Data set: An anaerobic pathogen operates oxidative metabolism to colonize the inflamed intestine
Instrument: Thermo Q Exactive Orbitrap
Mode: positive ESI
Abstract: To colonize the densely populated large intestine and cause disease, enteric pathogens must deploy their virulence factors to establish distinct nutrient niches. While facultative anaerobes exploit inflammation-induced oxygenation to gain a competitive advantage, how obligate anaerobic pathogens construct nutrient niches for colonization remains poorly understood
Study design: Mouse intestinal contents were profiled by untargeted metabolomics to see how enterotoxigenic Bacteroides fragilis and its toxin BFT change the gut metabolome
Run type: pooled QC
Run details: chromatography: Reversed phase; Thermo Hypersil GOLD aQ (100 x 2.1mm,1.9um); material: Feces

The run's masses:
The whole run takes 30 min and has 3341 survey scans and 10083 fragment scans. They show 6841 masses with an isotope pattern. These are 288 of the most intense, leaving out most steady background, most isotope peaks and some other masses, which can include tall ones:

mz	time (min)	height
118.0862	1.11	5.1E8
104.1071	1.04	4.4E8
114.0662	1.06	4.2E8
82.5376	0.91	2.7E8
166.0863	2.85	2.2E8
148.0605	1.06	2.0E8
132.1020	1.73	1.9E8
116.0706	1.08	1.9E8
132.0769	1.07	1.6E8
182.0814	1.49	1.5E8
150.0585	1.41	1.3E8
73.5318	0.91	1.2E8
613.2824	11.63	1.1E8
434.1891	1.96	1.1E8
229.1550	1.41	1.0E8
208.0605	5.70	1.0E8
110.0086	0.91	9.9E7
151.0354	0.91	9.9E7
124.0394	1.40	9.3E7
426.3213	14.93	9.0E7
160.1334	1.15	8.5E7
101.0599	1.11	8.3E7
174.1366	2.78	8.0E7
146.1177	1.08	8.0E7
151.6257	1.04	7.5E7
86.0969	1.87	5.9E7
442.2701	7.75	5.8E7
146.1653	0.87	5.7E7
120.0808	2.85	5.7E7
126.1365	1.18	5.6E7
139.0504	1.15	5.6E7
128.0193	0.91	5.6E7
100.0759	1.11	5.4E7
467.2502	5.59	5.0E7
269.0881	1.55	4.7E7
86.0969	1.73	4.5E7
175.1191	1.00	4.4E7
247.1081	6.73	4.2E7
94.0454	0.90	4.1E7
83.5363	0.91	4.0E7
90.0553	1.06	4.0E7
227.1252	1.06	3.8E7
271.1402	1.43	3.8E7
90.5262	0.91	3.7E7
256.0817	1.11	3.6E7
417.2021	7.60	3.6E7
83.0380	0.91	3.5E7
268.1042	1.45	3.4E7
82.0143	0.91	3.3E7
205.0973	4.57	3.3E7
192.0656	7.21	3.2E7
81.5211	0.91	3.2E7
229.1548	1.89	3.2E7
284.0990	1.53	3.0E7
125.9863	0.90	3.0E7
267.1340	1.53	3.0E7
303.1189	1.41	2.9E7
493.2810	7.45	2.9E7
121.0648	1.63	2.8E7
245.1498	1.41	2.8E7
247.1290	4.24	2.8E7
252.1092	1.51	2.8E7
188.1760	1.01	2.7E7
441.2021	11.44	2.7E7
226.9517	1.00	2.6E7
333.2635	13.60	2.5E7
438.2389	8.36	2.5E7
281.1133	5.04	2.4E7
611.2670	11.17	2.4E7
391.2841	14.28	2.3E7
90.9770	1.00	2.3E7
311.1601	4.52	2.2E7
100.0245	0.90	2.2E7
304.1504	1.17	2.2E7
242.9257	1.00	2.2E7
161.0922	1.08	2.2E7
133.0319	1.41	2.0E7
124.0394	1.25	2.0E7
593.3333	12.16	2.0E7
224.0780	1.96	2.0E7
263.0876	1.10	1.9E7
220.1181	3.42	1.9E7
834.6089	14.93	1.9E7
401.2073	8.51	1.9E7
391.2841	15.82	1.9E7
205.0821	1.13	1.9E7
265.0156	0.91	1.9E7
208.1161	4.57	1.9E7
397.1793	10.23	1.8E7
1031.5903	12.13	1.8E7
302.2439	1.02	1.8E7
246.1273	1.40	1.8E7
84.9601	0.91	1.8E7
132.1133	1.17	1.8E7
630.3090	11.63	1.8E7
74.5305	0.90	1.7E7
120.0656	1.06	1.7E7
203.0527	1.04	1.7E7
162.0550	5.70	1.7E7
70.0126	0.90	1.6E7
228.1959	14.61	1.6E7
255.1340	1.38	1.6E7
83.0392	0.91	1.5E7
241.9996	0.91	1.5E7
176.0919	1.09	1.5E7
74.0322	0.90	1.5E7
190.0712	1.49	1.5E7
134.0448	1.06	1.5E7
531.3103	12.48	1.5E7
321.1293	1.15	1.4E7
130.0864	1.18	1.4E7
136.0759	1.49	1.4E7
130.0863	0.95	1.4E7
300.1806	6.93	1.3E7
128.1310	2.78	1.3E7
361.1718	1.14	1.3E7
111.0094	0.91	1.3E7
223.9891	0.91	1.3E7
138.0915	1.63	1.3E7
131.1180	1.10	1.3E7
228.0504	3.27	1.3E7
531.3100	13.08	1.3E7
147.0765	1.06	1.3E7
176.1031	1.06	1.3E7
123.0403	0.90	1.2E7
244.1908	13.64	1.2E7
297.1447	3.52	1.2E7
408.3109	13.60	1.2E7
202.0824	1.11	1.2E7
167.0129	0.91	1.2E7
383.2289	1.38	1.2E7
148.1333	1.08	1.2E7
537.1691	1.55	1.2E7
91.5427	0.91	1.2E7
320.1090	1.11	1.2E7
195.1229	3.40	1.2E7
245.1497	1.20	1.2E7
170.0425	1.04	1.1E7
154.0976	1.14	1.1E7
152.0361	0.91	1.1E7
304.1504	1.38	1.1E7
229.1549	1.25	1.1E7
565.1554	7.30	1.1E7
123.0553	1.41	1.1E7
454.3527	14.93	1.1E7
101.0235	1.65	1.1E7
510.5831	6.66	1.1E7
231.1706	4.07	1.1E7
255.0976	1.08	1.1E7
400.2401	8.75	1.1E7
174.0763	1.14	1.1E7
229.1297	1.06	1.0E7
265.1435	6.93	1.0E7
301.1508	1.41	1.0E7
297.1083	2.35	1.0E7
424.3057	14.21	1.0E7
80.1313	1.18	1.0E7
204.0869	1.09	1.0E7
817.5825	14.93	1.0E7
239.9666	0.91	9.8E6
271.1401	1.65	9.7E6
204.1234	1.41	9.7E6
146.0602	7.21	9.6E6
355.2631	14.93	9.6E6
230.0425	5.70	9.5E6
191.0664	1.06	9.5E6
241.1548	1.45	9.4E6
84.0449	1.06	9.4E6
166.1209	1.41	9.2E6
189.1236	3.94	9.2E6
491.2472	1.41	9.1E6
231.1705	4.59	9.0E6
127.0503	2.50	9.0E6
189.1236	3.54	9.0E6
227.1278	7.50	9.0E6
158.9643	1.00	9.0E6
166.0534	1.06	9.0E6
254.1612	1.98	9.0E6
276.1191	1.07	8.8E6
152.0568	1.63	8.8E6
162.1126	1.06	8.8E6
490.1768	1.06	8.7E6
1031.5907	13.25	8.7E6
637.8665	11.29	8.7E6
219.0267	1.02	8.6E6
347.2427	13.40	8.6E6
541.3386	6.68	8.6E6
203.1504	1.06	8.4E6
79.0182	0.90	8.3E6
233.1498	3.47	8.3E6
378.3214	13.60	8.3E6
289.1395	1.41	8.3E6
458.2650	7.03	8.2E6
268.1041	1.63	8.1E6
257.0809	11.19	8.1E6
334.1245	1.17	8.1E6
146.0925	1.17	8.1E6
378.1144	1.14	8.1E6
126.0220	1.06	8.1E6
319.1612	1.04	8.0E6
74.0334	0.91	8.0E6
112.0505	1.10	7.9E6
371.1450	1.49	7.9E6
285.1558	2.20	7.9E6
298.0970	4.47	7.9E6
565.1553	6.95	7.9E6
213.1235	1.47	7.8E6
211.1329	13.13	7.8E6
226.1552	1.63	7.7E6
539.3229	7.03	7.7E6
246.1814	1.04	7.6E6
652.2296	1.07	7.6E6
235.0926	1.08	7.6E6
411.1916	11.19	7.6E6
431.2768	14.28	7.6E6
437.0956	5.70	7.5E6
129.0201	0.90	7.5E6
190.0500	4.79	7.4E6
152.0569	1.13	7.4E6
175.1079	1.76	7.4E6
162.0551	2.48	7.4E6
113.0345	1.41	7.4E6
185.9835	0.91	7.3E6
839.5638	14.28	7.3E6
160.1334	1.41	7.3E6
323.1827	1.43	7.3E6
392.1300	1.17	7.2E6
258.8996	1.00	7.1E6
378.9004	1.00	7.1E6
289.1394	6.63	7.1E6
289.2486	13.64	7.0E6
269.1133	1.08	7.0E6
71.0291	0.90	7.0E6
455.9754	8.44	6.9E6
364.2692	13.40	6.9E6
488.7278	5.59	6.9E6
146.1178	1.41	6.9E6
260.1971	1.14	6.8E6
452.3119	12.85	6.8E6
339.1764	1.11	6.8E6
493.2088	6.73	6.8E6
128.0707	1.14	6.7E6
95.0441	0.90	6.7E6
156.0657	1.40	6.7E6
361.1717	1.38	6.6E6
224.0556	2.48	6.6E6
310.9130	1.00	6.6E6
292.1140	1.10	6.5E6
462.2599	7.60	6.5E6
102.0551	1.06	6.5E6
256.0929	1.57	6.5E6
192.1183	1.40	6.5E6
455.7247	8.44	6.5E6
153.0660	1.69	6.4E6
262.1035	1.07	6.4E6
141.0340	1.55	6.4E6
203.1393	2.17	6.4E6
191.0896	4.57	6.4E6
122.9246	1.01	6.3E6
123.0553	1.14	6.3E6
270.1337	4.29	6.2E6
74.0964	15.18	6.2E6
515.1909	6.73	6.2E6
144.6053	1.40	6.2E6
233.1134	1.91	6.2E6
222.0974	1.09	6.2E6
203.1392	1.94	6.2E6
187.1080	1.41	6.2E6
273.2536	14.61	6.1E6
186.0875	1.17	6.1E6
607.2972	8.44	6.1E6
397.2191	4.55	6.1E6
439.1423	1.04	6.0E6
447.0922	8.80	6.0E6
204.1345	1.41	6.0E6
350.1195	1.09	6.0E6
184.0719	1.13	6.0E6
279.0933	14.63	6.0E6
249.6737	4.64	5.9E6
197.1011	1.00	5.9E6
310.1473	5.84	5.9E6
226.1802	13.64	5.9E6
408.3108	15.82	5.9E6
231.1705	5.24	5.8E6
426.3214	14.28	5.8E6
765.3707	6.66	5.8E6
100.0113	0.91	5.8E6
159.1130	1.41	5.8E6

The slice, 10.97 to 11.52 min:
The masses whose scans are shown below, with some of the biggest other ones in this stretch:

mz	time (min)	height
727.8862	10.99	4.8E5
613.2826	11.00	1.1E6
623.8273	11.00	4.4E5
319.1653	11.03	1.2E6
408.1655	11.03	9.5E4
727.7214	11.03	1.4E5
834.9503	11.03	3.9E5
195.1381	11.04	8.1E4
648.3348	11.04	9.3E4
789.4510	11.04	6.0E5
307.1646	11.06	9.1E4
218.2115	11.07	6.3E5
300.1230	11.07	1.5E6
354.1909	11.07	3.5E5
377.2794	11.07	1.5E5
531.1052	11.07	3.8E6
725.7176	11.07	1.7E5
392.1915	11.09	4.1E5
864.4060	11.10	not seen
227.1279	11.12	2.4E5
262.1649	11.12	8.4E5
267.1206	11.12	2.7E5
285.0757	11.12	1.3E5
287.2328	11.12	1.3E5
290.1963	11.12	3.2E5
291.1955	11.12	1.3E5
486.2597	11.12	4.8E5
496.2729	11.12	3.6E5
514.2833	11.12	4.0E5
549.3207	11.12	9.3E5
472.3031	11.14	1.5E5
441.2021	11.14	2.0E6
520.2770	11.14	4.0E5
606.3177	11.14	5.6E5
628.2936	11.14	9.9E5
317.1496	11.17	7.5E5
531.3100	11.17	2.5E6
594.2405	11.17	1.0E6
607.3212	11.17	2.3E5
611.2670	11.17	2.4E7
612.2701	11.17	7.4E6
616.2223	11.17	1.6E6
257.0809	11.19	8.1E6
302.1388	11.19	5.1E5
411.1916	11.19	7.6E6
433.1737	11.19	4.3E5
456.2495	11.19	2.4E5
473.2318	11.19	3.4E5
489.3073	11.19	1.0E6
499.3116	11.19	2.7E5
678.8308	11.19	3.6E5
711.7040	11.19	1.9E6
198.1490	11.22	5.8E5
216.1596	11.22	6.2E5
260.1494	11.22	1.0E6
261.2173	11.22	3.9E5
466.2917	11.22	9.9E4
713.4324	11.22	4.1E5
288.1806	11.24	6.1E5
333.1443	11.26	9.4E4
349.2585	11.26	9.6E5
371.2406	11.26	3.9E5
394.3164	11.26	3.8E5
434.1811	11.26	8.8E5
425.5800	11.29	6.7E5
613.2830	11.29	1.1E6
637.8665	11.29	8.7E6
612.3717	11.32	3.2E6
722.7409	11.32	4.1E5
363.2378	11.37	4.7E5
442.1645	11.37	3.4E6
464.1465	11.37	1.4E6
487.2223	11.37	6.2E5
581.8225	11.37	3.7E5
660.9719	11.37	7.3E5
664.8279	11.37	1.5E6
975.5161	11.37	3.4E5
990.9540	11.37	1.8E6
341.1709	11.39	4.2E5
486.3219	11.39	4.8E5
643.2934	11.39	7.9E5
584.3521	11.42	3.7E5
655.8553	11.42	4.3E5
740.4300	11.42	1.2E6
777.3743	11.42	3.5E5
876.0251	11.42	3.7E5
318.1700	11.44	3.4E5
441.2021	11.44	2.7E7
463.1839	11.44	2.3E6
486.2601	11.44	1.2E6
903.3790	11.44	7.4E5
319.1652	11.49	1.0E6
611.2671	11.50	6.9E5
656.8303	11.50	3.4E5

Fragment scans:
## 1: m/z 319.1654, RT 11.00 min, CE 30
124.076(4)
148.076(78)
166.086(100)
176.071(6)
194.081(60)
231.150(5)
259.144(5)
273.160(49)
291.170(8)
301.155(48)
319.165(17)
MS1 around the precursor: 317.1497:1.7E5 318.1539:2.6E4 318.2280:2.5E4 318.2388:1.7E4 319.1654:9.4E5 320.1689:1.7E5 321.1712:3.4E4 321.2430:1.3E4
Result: Composition C17H23N2O4+; not identified further.
Peaks:
  319.165 C17H23N2O4+ precursor
  301.155 C17H21N2O3+
  291.170 C16H23N2O3+
  273.160 C16H21N2O2+
  259.144 C15H19N2O2+
  231.150 C14H19N2O+
  194.081 C10H12NO3+
  176.071 C10H10NO2+
  166.086 C9H12NO2+
  148.076 C9H10NO+

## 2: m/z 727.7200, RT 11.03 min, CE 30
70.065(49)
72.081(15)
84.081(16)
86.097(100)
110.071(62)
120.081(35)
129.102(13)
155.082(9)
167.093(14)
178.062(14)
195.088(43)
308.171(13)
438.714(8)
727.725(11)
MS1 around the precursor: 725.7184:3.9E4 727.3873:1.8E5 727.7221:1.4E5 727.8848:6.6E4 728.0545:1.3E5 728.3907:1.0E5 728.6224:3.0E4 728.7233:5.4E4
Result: Fragments with one fitting formula: 155.082 C7H11N2O2+, 129.102 C6H13N2O+, 120.081 C8H10N+, 110.071 C5H8N3+, 86.097 C5H12N+, 72.081 C4H10N+, 70.065 C4H8N+. The spectrum may be mixed.

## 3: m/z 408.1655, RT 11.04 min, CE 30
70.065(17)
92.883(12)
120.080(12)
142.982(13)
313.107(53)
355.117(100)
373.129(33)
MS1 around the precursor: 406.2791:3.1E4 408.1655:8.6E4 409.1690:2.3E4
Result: Likely formula C20H22O8 ([M+NH4]+, ion C20H26NO8+).
Peaks:
  373.129 C20H21O7+
  313.107 C18H17O5+
Structure candidates for C20H22O8 [M+NH4]+, most likely first:
  COc1cc(CCC(=O)O)cc(-c2cc(CCC(=O)O)cc(OC)c2O)c1O, p=0.18
  none of these, p=0.82

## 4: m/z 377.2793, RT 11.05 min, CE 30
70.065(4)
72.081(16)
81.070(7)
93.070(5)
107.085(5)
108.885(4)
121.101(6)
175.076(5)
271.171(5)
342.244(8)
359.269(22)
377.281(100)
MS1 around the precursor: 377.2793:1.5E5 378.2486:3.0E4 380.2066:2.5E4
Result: Likely formula C22H36N2O3 ([M+H]+, ion C22H37N2O3+).
Peaks:
  377.281 C22H37N2O3+ precursor
  359.269 C22H35N2O2+
  342.244 C22H32NO2+
  175.076 C11H11O2+
  121.101 C9H13+
  107.085 C8H11+
  93.070 C7H9+
  81.070 C6H9+
  72.081 C4H10N+
  70.065 C4H8N+

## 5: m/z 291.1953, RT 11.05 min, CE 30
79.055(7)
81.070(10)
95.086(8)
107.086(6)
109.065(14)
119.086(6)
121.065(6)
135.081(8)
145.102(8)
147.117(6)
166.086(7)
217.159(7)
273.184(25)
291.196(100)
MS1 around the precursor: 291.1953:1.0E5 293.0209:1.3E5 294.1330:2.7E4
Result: Composition C18H27O3+; not identified further.
Peaks:
  291.196 C18H27O3+ precursor
  273.184 C18H25O2+
  217.159 C15H21O+
  147.117 C11H15+
  145.102 C11H13+
  135.081 C9H11O+
  121.065 C8H9O+
  119.086 C9H11+
  109.065 C7H9O+
  107.086 C8H11+
  95.086 C7H11+
  81.070 C6H9+
  79.055 C6H7+

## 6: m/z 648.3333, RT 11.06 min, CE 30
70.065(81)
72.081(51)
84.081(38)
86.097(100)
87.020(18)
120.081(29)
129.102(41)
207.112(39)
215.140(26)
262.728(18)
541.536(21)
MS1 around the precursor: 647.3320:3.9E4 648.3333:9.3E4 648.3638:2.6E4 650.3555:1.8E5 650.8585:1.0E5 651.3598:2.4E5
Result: Fragments with one fitting formula: 129.102 C6H13N2O+, 120.081 C8H10N+, 86.097 C5H12N+, 84.081 C5H10N+, 72.081 C4H10N+, 70.065 C4H8N+.

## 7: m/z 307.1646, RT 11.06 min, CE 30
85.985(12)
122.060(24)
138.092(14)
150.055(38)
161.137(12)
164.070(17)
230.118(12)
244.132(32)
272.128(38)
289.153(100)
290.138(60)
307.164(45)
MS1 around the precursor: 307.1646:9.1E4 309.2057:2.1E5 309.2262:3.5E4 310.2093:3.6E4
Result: Composition C16H23N2O4+; not identified further.

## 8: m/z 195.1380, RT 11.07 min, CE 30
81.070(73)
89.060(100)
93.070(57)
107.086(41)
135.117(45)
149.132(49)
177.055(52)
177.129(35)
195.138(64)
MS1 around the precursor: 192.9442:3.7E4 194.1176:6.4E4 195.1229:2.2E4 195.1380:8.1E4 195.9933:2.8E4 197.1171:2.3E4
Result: Composition C12H19O2+; not identified further.
Peaks:
  195.138 C12H19O2+ precursor
  149.132 C11H17+
  135.117 C10H15+
  107.086 C8H11+
  93.070 C7H9+
  81.070 C6H9+

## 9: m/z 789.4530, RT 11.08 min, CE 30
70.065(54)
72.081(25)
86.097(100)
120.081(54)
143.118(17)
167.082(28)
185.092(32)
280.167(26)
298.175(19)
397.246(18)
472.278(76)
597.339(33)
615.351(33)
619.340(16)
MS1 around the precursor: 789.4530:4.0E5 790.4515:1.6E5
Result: Likely formula C38H60N8O10 ([M+H]+, ion C38H61N8O10+). Likely class: Polypeptides.
Peaks:
  615.351 C31H47N6O7+
  472.278 C21H38N5O7+
  298.175 C12H22N6O3+•
  280.167 C14H22N3O3+
  185.092 C8H13N2O3+
  167.082 C8H11N2O2+
  143.118 C7H15N2O+
  120.081 C8H10N+
  86.097 C5H12N+
  72.081 C4H10N+
  70.065 C4H8N+

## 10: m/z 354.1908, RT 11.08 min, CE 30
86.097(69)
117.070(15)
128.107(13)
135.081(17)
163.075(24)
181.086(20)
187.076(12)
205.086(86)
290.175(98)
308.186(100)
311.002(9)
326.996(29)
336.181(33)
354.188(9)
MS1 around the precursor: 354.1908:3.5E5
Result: Likely formula C18H27NO6 ([M+H]+, ion C18H28NO6+). Likely class: Carboxylic acids and derivatives.
Peaks:
  354.188 C18H28NO6+ precursor
  336.181 C18H26NO5+
  308.186 C17H26NO4+
  290.175 C17H24NO3+
  205.086 C12H13O3+
  187.076 C12H11O2+
  181.086 C10H13O3+
  163.075 C10H11O2+
  135.081 C9H11O+
  128.107 C7H14NO+
  117.070 C9H9+
  86.097 C5H12N+
Structure candidates for C18H27NO6 [M+H]+, most likely first:
  CCC(C)C(NC(=O)CC1CCC(=O)C1CC=CCC(=O)O)C(=O)O, p=0.47
  none of these, p=0.53

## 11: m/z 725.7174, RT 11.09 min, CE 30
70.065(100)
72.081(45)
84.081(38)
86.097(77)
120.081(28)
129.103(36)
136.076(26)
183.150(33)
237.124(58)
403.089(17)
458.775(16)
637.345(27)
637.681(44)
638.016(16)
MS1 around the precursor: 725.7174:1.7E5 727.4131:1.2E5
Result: Fragments with one fitting formula: 136.076 C8H10NO+, 129.103 C6H13N2O+, 120.081 C8H10N+, 84.081 C5H10N+, 72.081 C4H10N+, 70.065 C4H8N+.

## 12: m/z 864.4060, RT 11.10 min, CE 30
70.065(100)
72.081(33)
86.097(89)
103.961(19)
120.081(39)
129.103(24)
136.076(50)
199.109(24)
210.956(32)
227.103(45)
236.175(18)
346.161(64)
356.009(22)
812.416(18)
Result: Fragments with one fitting formula: 136.076 C8H10NO+, 120.081 C8H10N+, 86.097 C5H12N+, 72.081 C4H10N+, 70.065 C4H8N+.

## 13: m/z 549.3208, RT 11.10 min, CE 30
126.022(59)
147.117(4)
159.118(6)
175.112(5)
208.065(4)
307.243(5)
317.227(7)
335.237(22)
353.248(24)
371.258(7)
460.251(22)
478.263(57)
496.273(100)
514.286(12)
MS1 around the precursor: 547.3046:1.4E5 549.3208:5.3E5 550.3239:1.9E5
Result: Likely formula C26H45NO8S ([M+NH4]+, ion C26H49N2O8S+). Likely class: Steroids and steroid derivatives.
Peaks:
  496.273 C26H42NO6S+
  478.263 C26H40NO5S+
  460.251 C26H38NO4S+
  371.258 C24H35O3+
  317.227 C16H33N2O2S+
  307.243 C23H31+
  208.065 C7H14NO4S+
  175.112 C12H15O+
  159.118 C12H15+
  147.117 C11H15+
  126.022 C2H8NO3S+
Structure candidates for C26H45NO8S [M+NH4]+, most likely first:
  CC(CCC(=O)NCCS(=O)(=O)O)C1CCC2(O)C3C(O)CC4CC(O)CC(O)C4(C)C3CCC12C, p=0.09
  CC(CCC(=O)NCCS(=O)(=O)O)C1CCC2C3C(O)CC4C(O)C(O)CCC4(C)C3CC(O)C12C, p=0.05
  CC(CCC(=O)NCCS(=O)(=O)O)C1CCC2C3C(O)C(O)C4CC(O)C(O)CC4(C)C3CCC12C (in silico), p=0.04
  none of these, p=0.82

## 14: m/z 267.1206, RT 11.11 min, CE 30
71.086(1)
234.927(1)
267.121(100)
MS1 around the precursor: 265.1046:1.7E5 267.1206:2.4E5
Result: Likely formula C12H20O5 ([M+Na]+, ion C12H20NaO5+). Another ion of the same compound would help confirm this.
Peaks:
  267.121 C12H20NaO5+ precursor
  71.086 C5H11+

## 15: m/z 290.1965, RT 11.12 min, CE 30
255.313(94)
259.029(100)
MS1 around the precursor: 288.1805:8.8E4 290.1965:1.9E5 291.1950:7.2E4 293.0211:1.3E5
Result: Tentative composition C14H28NO5+. Another ion of the same compound would help confirm this.

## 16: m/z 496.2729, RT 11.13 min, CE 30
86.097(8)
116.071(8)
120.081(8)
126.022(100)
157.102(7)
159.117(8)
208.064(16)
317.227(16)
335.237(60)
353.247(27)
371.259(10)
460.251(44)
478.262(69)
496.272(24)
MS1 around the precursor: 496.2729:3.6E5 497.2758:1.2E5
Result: Elutes with scan 13, and together they fit one molecule, C26H45NO8S, as [M+NH4]+ there and [M+H-2H2O]+ here. That would make the ion C26H42NO6S+.
Peaks:
  496.272 C26H42NO6S+ precursor
  478.262 C26H40NO5S+
  460.251 C26H38NO4S+
  371.259 C24H35O3+
  353.247 C24H33O2+
  335.237 C24H31O+
  317.227 C24H29+
  208.064 C7H14NO4S+
  159.117 C12H15+
  157.102 C12H13+
  126.022 C2H8NO3S+
  120.081 C8H10N+
  116.071 C5H10NO2+
  86.097 C5H12N+

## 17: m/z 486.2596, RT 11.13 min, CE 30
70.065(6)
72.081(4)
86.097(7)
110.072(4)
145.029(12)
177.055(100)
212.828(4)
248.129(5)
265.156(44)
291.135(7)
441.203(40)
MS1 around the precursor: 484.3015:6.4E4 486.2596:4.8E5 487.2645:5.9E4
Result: Candidate ion formulas, none certain: C26H36N3O6+ 0.37. Precursor loses C2H7N to 441.203. Fragments with one fitting formula: 86.097 C5H12N+, 70.065 C4H8N+.

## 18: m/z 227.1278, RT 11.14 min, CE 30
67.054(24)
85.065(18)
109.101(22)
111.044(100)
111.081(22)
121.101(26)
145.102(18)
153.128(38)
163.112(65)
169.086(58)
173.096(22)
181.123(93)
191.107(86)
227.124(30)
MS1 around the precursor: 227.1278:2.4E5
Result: Composition C12H19O4+; not identified further. Possibly formed in the source.
Peaks:
  191.107 C12H15O2+
  181.123 C11H17O2+
  173.096 C12H13O+
  169.086 C9H13O3+
  163.112 C11H15O+
  153.128 C10H17O+
  145.102 C11H13+
  121.101 C9H13+
  111.081 C7H11O+
  111.044 C6H7O2+
  109.101 C8H13+
  85.065 C5H9O+
  67.054 C5H7+

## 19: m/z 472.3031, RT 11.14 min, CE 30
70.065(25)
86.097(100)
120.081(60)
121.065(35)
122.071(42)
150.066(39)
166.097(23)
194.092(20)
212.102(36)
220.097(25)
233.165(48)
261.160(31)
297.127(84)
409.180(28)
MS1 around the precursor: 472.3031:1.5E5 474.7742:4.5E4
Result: Fragments with one fitting formula: 166.097 C8H12N3O+, 121.065 C8H9O+, 120.081 C8H10N+, 86.097 C5H12N+, 70.065 C4H8N+.

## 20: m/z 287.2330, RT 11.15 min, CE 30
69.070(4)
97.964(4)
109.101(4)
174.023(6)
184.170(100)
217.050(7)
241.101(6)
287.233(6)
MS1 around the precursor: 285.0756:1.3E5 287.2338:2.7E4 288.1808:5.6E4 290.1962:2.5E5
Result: Tentative composition C15H31N2O3+. Likely class: Carboxylic acids and derivatives.
Peaks:
  287.233 C15H31N2O3+ precursor
  184.170 C11H22NO+
  109.101 C8H13+
  69.070 C5H9+
Structure candidates for C15H30N2O3 [M+H]+, most likely first:
  carboxymethyl-dimethyl-[3-(octanoylamino)propyl]azanium, CCCCCCCC(=O)NCCC[N+](C)(C)CC(=O)[O-], p=0.20
  none of these, p=0.80

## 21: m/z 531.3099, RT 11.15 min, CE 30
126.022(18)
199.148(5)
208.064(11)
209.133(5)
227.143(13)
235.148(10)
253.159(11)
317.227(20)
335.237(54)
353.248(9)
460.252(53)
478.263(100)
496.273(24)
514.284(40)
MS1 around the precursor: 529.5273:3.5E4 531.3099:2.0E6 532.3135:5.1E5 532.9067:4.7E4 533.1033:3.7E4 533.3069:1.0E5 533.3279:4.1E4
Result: Likely formula C26H43NO7S ([M+NH4]+, ion C26H47N2O7S+). Likely class: Steroids and steroid derivatives.
Peaks:
  514.284 C26H44NO7S+
  496.273 C26H42NO6S+
  478.263 C26H40NO5S+
  460.252 C26H38NO4S+
  227.143 C16H19O+
  208.064 C7H14NO4S+
  199.148 C15H19+
  126.022 C2H8NO3S+

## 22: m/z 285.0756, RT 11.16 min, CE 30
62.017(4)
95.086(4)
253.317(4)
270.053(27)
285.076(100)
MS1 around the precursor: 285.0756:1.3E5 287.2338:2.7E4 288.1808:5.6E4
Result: Tentatively Oroxylin A, COc1c(O)cc2oc(-c3ccccc3)cc(=O)c2c1O or a related isomer (C16H12O5, [M+H]+). Likely class: Flavonoids.
Peaks:
  285.076 C16H13O5+ precursor
  270.053 C15H10O5+•
Structure candidates for C16H12O5 [M+H]+, most likely first:
  Oroxylin A, COc1c(O)cc2oc(-c3ccccc3)cc(=O)c2c1O, p=0.41
  Negletein, COc1cc2oc(-c3ccccc3)cc(=O)c2c(O)c1O, p=0.10
  wogonin, COc1c(O)cc(O)c2c(=O)cc(-c3ccccc3)oc12, p=0.09
  none of these, p=0.40

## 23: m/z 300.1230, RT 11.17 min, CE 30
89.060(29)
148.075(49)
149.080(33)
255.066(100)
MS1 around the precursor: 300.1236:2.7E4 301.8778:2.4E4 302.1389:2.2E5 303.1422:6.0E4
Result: Tentative composition C17H18NO4+.
Peaks:
  255.066 C15H11O4+
  148.075 C9H10NO+
Structure candidates for C17H17NO4 [M+H]+, most likely first:
  Cc1ccc(C=C2Oc3c(ccc(O)c3CN(C)C)C2=O)o1, p=0.14
  none of these, p=0.86

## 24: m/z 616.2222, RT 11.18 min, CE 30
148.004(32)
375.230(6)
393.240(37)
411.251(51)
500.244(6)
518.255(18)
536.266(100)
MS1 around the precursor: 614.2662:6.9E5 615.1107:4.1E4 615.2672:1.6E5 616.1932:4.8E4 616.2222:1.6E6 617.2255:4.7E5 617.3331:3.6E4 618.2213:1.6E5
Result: Likely formula C26H43NO10S2 ([M+Na]+, ion C26H43NNaO10S2+). Likely class: Steroids and steroid derivatives.
Peaks:
  536.266 C26H43NNaO7S+
  518.255 C26H41NNaO6S+
  411.251 C24H36NaO4+
Structure candidates for C26H43NO10S2 [M+Na]+, most likely first:
  CC(CCC(=O)NCCS(=O)(=O)O)C1CCC2C3C(=O)CC4CC(OS(=O)(=O)O)CCC4(C)C3CC(O)C12C (in silico), p=0.07
  CC(CCC(=O)NCCS(=O)(=O)O)C1CCC2C3C(OS(=O)(=O)O)CC4CC(=O)CCC4(C)C3CC(O)C12C (in silico), p=0.04
  none of these, p=0.89

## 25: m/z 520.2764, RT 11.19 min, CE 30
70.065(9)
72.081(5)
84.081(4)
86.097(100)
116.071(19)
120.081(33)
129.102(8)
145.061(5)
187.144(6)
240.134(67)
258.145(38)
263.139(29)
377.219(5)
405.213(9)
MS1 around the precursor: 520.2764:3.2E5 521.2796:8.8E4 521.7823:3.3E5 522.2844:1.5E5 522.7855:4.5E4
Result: Likely formula C25H37N5O7 ([M+H]+, ion C25H38N5O7+). Likely class: Carboxylic acids and derivatives.
Peaks:
  405.213 C20H29N4O5+
  377.219 C19H29N4O4+
  263.139 C14H19N2O3+
  258.145 C11H20N3O4+
  240.134 C11H18N3O3+
  187.144 C9H19N2O2+
  145.061 C5H9N2O3+
  129.102 C6H13N2O+
  120.081 C8H10N+
  116.071 C5H10NO2+
  86.097 C5H12N+
  84.081 C5H10N+
  72.081 C4H10N+
  70.065 C4H8N+

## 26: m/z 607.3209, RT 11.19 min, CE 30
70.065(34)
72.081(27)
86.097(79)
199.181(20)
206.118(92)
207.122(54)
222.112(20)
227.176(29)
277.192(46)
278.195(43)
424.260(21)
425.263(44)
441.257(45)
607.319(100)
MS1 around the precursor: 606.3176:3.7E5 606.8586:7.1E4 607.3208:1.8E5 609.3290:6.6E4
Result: Fragments with one fitting formula: 86.097 C5H12N+, 72.081 C4H10N+, 70.065 C4H8N+.

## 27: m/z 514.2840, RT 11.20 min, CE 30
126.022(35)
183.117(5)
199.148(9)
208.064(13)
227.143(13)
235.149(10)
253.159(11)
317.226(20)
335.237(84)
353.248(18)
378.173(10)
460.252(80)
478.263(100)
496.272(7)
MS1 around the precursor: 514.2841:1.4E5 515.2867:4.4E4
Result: Composition C26H44NO7S+; not identified further. Likely class: Steroids and steroid derivatives.
Peaks:
  496.272 C26H42NO6S+
  478.263 C26H40NO5S+
  460.252 C26H38NO4S+
  353.248 C24H33O2+
  335.237 C24H31O+
  317.226 C24H29+
  253.159 C18H21O+
  235.149 C18H19+
  227.143 C16H19O+
  208.064 C7H14NO4S+
  199.148 C15H19+
  183.117 C14H15+
  126.022 C2H8NO3S+

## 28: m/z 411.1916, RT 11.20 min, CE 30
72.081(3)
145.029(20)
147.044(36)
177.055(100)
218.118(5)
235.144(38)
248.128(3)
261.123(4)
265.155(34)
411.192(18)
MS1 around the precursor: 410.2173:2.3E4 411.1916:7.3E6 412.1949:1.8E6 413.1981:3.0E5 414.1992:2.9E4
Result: Composition C23H27N2O5+; not identified further. Likely class: Cinnamic acids and derivatives.
Peaks:
  411.192 C23H27N2O5+ precursor
  265.155 C14H21N2O3+
  261.123 C14H17N2O3+
  235.144 C13H19N2O2+
  218.118 C13H16NO2+
  177.055 C10H9O3+
  147.044 C9H7O2+
  145.029 C9H5O2+

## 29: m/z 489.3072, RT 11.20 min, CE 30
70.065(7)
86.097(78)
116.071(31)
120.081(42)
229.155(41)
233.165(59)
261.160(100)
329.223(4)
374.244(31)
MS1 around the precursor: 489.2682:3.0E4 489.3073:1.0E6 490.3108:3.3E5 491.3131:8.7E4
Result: Likely formula C26H40N4O5 ([M+H]+, ion C26H41N4O5+). Likely class: Polypeptides.
Peaks:
  374.244 C21H32N3O3+
  329.223 C20H29N2O2+
  261.160 C15H21N2O2+
  233.165 C14H21N2O+
  229.155 C11H21N2O3+
  120.081 C8H10N+
  116.071 C5H10NO2+
  86.097 C5H12N+
  70.065 C4H8N+
Structure candidates for C26H40N4O5 [M+H]+, most likely first:
  CCC(C)C(N)C(=O)NC(Cc1ccccc1)C(=O)NC(C(=O)N1CCCC1C(=O)O)C(C)CC (in silico), p=0.09
  CCC(C)C(N)C(=O)NC(Cc1ccccc1)C(=O)NC(CC(C)C)C(=O)N1CCCC1C(=O)O (in silico), p=0.03
  CCC(C)C(NC(=O)C(Cc1ccccc1)NC(=O)C(N)CC(C)C)C(=O)N1CCCC1C(=O)O (in silico), p=0.03
  none of these, p=0.85

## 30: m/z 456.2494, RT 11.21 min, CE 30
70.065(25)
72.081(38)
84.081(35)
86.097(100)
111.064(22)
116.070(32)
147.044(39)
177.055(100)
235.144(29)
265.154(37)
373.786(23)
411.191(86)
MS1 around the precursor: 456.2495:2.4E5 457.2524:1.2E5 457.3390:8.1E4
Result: Tentative composition C25H34N3O5+.
Peaks:
  411.191 C23H27N2O5+
  265.154 C14H21N2O3+
  235.144 C13H19N2O2+
  177.055 C10H9O3+
  147.044 C9H7O2+
  116.070 C5H10NO2+
  86.097 C5H12N+
  84.081 C5H10N+
  72.081 C4H10N+
  70.065 C4H8N+

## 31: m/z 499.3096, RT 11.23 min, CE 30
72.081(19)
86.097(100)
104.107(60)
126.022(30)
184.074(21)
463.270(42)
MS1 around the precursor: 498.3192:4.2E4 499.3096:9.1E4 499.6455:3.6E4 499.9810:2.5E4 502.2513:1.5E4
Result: Fragments with one fitting formula: 104.107 C5H14NO+, 86.097 C5H12N+, 72.081 C4H10N+.

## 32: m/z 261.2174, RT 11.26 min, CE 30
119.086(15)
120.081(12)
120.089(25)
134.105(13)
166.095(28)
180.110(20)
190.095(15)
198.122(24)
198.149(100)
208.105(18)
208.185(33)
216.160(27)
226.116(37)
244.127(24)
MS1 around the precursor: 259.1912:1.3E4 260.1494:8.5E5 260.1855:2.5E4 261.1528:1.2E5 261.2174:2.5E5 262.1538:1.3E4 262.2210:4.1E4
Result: Precursor loses C2H7N to 216.160.

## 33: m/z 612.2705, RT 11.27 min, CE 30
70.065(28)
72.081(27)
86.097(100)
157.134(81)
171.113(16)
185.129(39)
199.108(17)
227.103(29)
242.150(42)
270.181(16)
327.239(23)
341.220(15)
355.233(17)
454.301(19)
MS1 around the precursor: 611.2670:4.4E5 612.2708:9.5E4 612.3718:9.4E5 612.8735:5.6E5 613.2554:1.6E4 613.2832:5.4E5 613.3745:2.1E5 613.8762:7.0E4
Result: Likely formula C26H43NO10S2 ([M+NH4]+, ion C26H47N2O10S2+). The selected precursor is its M+1 isotope peak. The spectrum may be mixed.

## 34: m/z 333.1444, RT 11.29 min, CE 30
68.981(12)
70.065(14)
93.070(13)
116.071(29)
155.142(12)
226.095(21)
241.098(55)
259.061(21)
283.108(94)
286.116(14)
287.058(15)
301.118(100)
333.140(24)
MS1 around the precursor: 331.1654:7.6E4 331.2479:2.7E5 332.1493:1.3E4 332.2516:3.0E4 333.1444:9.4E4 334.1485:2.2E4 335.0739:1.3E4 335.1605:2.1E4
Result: Tentative composition C17H21N2O5+. The call may need more than this one scan.
Peaks:
  301.118 C16H17N2O4+
  283.108 C16H15N2O3+
  259.061 C14H11O5+
  241.098 C14H13N2O2+
  226.095 C10H14N2O4+•
  116.071 C5H10NO2+
  93.070 C7H9+
  70.065 C4H8N+

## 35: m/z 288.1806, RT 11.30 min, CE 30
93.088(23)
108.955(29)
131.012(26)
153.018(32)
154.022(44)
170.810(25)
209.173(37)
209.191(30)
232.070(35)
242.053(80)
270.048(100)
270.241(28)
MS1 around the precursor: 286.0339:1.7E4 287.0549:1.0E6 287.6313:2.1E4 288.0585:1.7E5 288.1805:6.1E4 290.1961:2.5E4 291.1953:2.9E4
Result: Composition C14H26NO5+; not identified further. Another ion of the same compound would help confirm this. The spectrum may be mixed.

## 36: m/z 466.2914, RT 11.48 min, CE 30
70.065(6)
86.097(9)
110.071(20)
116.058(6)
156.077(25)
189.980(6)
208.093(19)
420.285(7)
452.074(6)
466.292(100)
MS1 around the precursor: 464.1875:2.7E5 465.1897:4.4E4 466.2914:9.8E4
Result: Tentative composition C24H40N3O6+.
Peaks:
  466.292 C24H40N3O6+ precursor
  208.093 C6H14N3O5+
  156.077 C6H10N3O2+
  110.071 C5H8N3+
  86.097 C5H12N+
  70.065 C4H8N+
Structure candidates for C24H39N3O6 [M+H]+, most likely first:
  COC1=CC(=O)N(C(=O)C2CCCN2C(=O)C(C(C)C)N(C)C(=O)C(O)C(C)C)C1C(C)C, p=0.12
  C=CC1CC1(NC(=O)C1CCCN1C(=O)C(NC(=O)OC(C)(C)C)C(C)(C)C)C(=O)OCC, p=0.04
  CCC(C)C(O)C(=O)NC(C(=O)N1CCCC1C(=O)N1C(=O)C=C(OC)C1C(C)C)C(C)C, p=0.03
  none of these, p=0.81

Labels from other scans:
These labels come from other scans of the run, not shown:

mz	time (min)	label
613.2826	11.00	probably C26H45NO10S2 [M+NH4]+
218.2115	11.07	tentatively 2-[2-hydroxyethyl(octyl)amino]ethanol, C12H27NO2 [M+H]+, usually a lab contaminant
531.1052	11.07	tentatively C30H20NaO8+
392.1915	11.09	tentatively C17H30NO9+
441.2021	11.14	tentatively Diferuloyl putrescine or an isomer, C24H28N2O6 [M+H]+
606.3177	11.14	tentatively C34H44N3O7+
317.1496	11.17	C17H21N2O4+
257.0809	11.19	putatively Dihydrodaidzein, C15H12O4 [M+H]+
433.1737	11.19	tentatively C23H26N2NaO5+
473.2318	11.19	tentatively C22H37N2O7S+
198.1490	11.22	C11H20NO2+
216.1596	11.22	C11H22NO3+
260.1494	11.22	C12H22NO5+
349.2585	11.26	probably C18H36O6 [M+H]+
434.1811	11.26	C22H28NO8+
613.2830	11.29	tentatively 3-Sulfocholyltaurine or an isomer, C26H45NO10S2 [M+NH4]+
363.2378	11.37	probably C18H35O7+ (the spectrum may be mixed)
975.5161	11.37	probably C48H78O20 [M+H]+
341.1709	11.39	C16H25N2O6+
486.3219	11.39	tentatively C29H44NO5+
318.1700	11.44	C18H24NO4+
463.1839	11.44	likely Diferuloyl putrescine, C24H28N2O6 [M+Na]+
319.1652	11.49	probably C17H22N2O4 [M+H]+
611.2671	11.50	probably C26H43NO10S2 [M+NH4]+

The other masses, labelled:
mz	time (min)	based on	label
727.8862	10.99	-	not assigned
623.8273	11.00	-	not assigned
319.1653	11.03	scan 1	C17H23N2O4+
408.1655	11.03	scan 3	probably C20H22O8 [M+NH4]+
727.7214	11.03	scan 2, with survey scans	probably an isotope peak of 727.3863
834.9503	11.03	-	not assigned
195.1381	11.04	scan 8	C12H19O2+
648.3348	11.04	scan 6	not assigned
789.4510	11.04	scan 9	probably C38H60N8O10 [M+H]+
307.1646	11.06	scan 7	probably C16H23N2O4+
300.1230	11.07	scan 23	tentatively C17H18NO4+
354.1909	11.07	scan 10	probably C18H27NO6 [M+H]+
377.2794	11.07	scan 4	probably C22H36N2O3 [M+H]+
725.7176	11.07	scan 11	not assigned
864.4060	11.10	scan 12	not assigned
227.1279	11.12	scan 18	C12H19O4+
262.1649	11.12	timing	probably [M+NH4]+ of the molecule that gives 267.1206 (C12H20O5)
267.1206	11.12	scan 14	probably C12H20O5 [M+Na]+
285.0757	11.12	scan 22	tentatively Oroxylin A or an isomer, C16H12O5 [M+H]+
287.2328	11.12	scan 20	tentatively C15H31N2O3+
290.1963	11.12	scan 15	tentatively C14H28NO5+
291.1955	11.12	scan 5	C18H27O3+
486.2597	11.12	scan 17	not assigned
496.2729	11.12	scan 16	C26H42NO6S+
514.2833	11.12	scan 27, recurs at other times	C26H44NO7S+ (perhaps background, or a peak's tail)
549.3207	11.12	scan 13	probably C26H45NO8S [M+NH4]+
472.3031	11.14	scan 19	not assigned
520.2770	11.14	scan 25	probably C25H37N5O7 [M+H]+
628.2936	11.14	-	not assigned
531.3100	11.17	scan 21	probably C26H43NO7S [M+NH4]+
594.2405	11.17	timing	probably [M+H]+ of the molecule that gives 616.2223 (C26H43NO10S2)
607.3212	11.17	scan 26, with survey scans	probably an isotope peak of 606.3177
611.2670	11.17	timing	probably [M+NH4]+ of the molecule that gives 616.2223 (C26H43NO10S2)
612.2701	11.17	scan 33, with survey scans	probably an isotope peak of 611.2670
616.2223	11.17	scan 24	probably C26H43NO10S2 [M+Na]+
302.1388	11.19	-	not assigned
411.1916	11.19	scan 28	C23H27N2O5+
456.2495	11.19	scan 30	tentatively C25H34N3O5+
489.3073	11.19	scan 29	probably C26H40N4O5 [M+H]+
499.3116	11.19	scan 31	not assigned
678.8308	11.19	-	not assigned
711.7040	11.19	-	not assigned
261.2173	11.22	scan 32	not assigned
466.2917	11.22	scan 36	tentatively C24H40N3O6+
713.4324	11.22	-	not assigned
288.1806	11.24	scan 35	probably C14H26NO5+ (the spectrum may be mixed)
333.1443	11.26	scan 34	tentatively C17H21N2O5+
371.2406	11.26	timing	probably [M+Na]+ of the molecule that gives 349.2585 (C18H36O6)
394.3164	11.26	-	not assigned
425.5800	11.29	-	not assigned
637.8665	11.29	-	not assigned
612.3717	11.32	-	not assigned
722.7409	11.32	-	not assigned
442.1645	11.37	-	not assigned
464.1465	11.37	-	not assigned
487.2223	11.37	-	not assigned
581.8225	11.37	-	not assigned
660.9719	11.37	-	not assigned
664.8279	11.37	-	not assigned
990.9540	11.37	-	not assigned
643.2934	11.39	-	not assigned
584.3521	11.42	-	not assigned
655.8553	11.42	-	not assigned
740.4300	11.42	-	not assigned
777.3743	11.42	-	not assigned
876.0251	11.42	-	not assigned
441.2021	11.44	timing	probably [M+H]+ of the molecule that gives 463.1839 (likely Diferuloyl putrescine)
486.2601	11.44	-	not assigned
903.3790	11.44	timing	probably [2M+Na]+ of the molecule that gives 463.1839 (likely Diferuloyl putrescine)
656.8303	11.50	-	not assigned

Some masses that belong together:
- At 11.12 min, 2 masses probably come from one molecule, C12H20O5: 267.1206 [M+Na]+ and 262.1649 [M+NH4]+.
- At 11.17 min, 3 masses probably come from one molecule, C26H43NO10S2: 616.2223 [M+Na]+, 594.2405 [M+H]+ and 611.2670 [M+NH4]+.
- At 11.26 min, 2 masses probably come from one molecule, C18H36O6: 349.2585 [M+H]+ and 371.2406 [M+Na]+.
- At 11.44 min, 3 masses probably come from one molecule, likely Diferuloyl putrescine (C24H28N2O6): 463.1839 [M+Na]+, 441.2021 [M+H]+ and 903.3790 [2M+Na]+.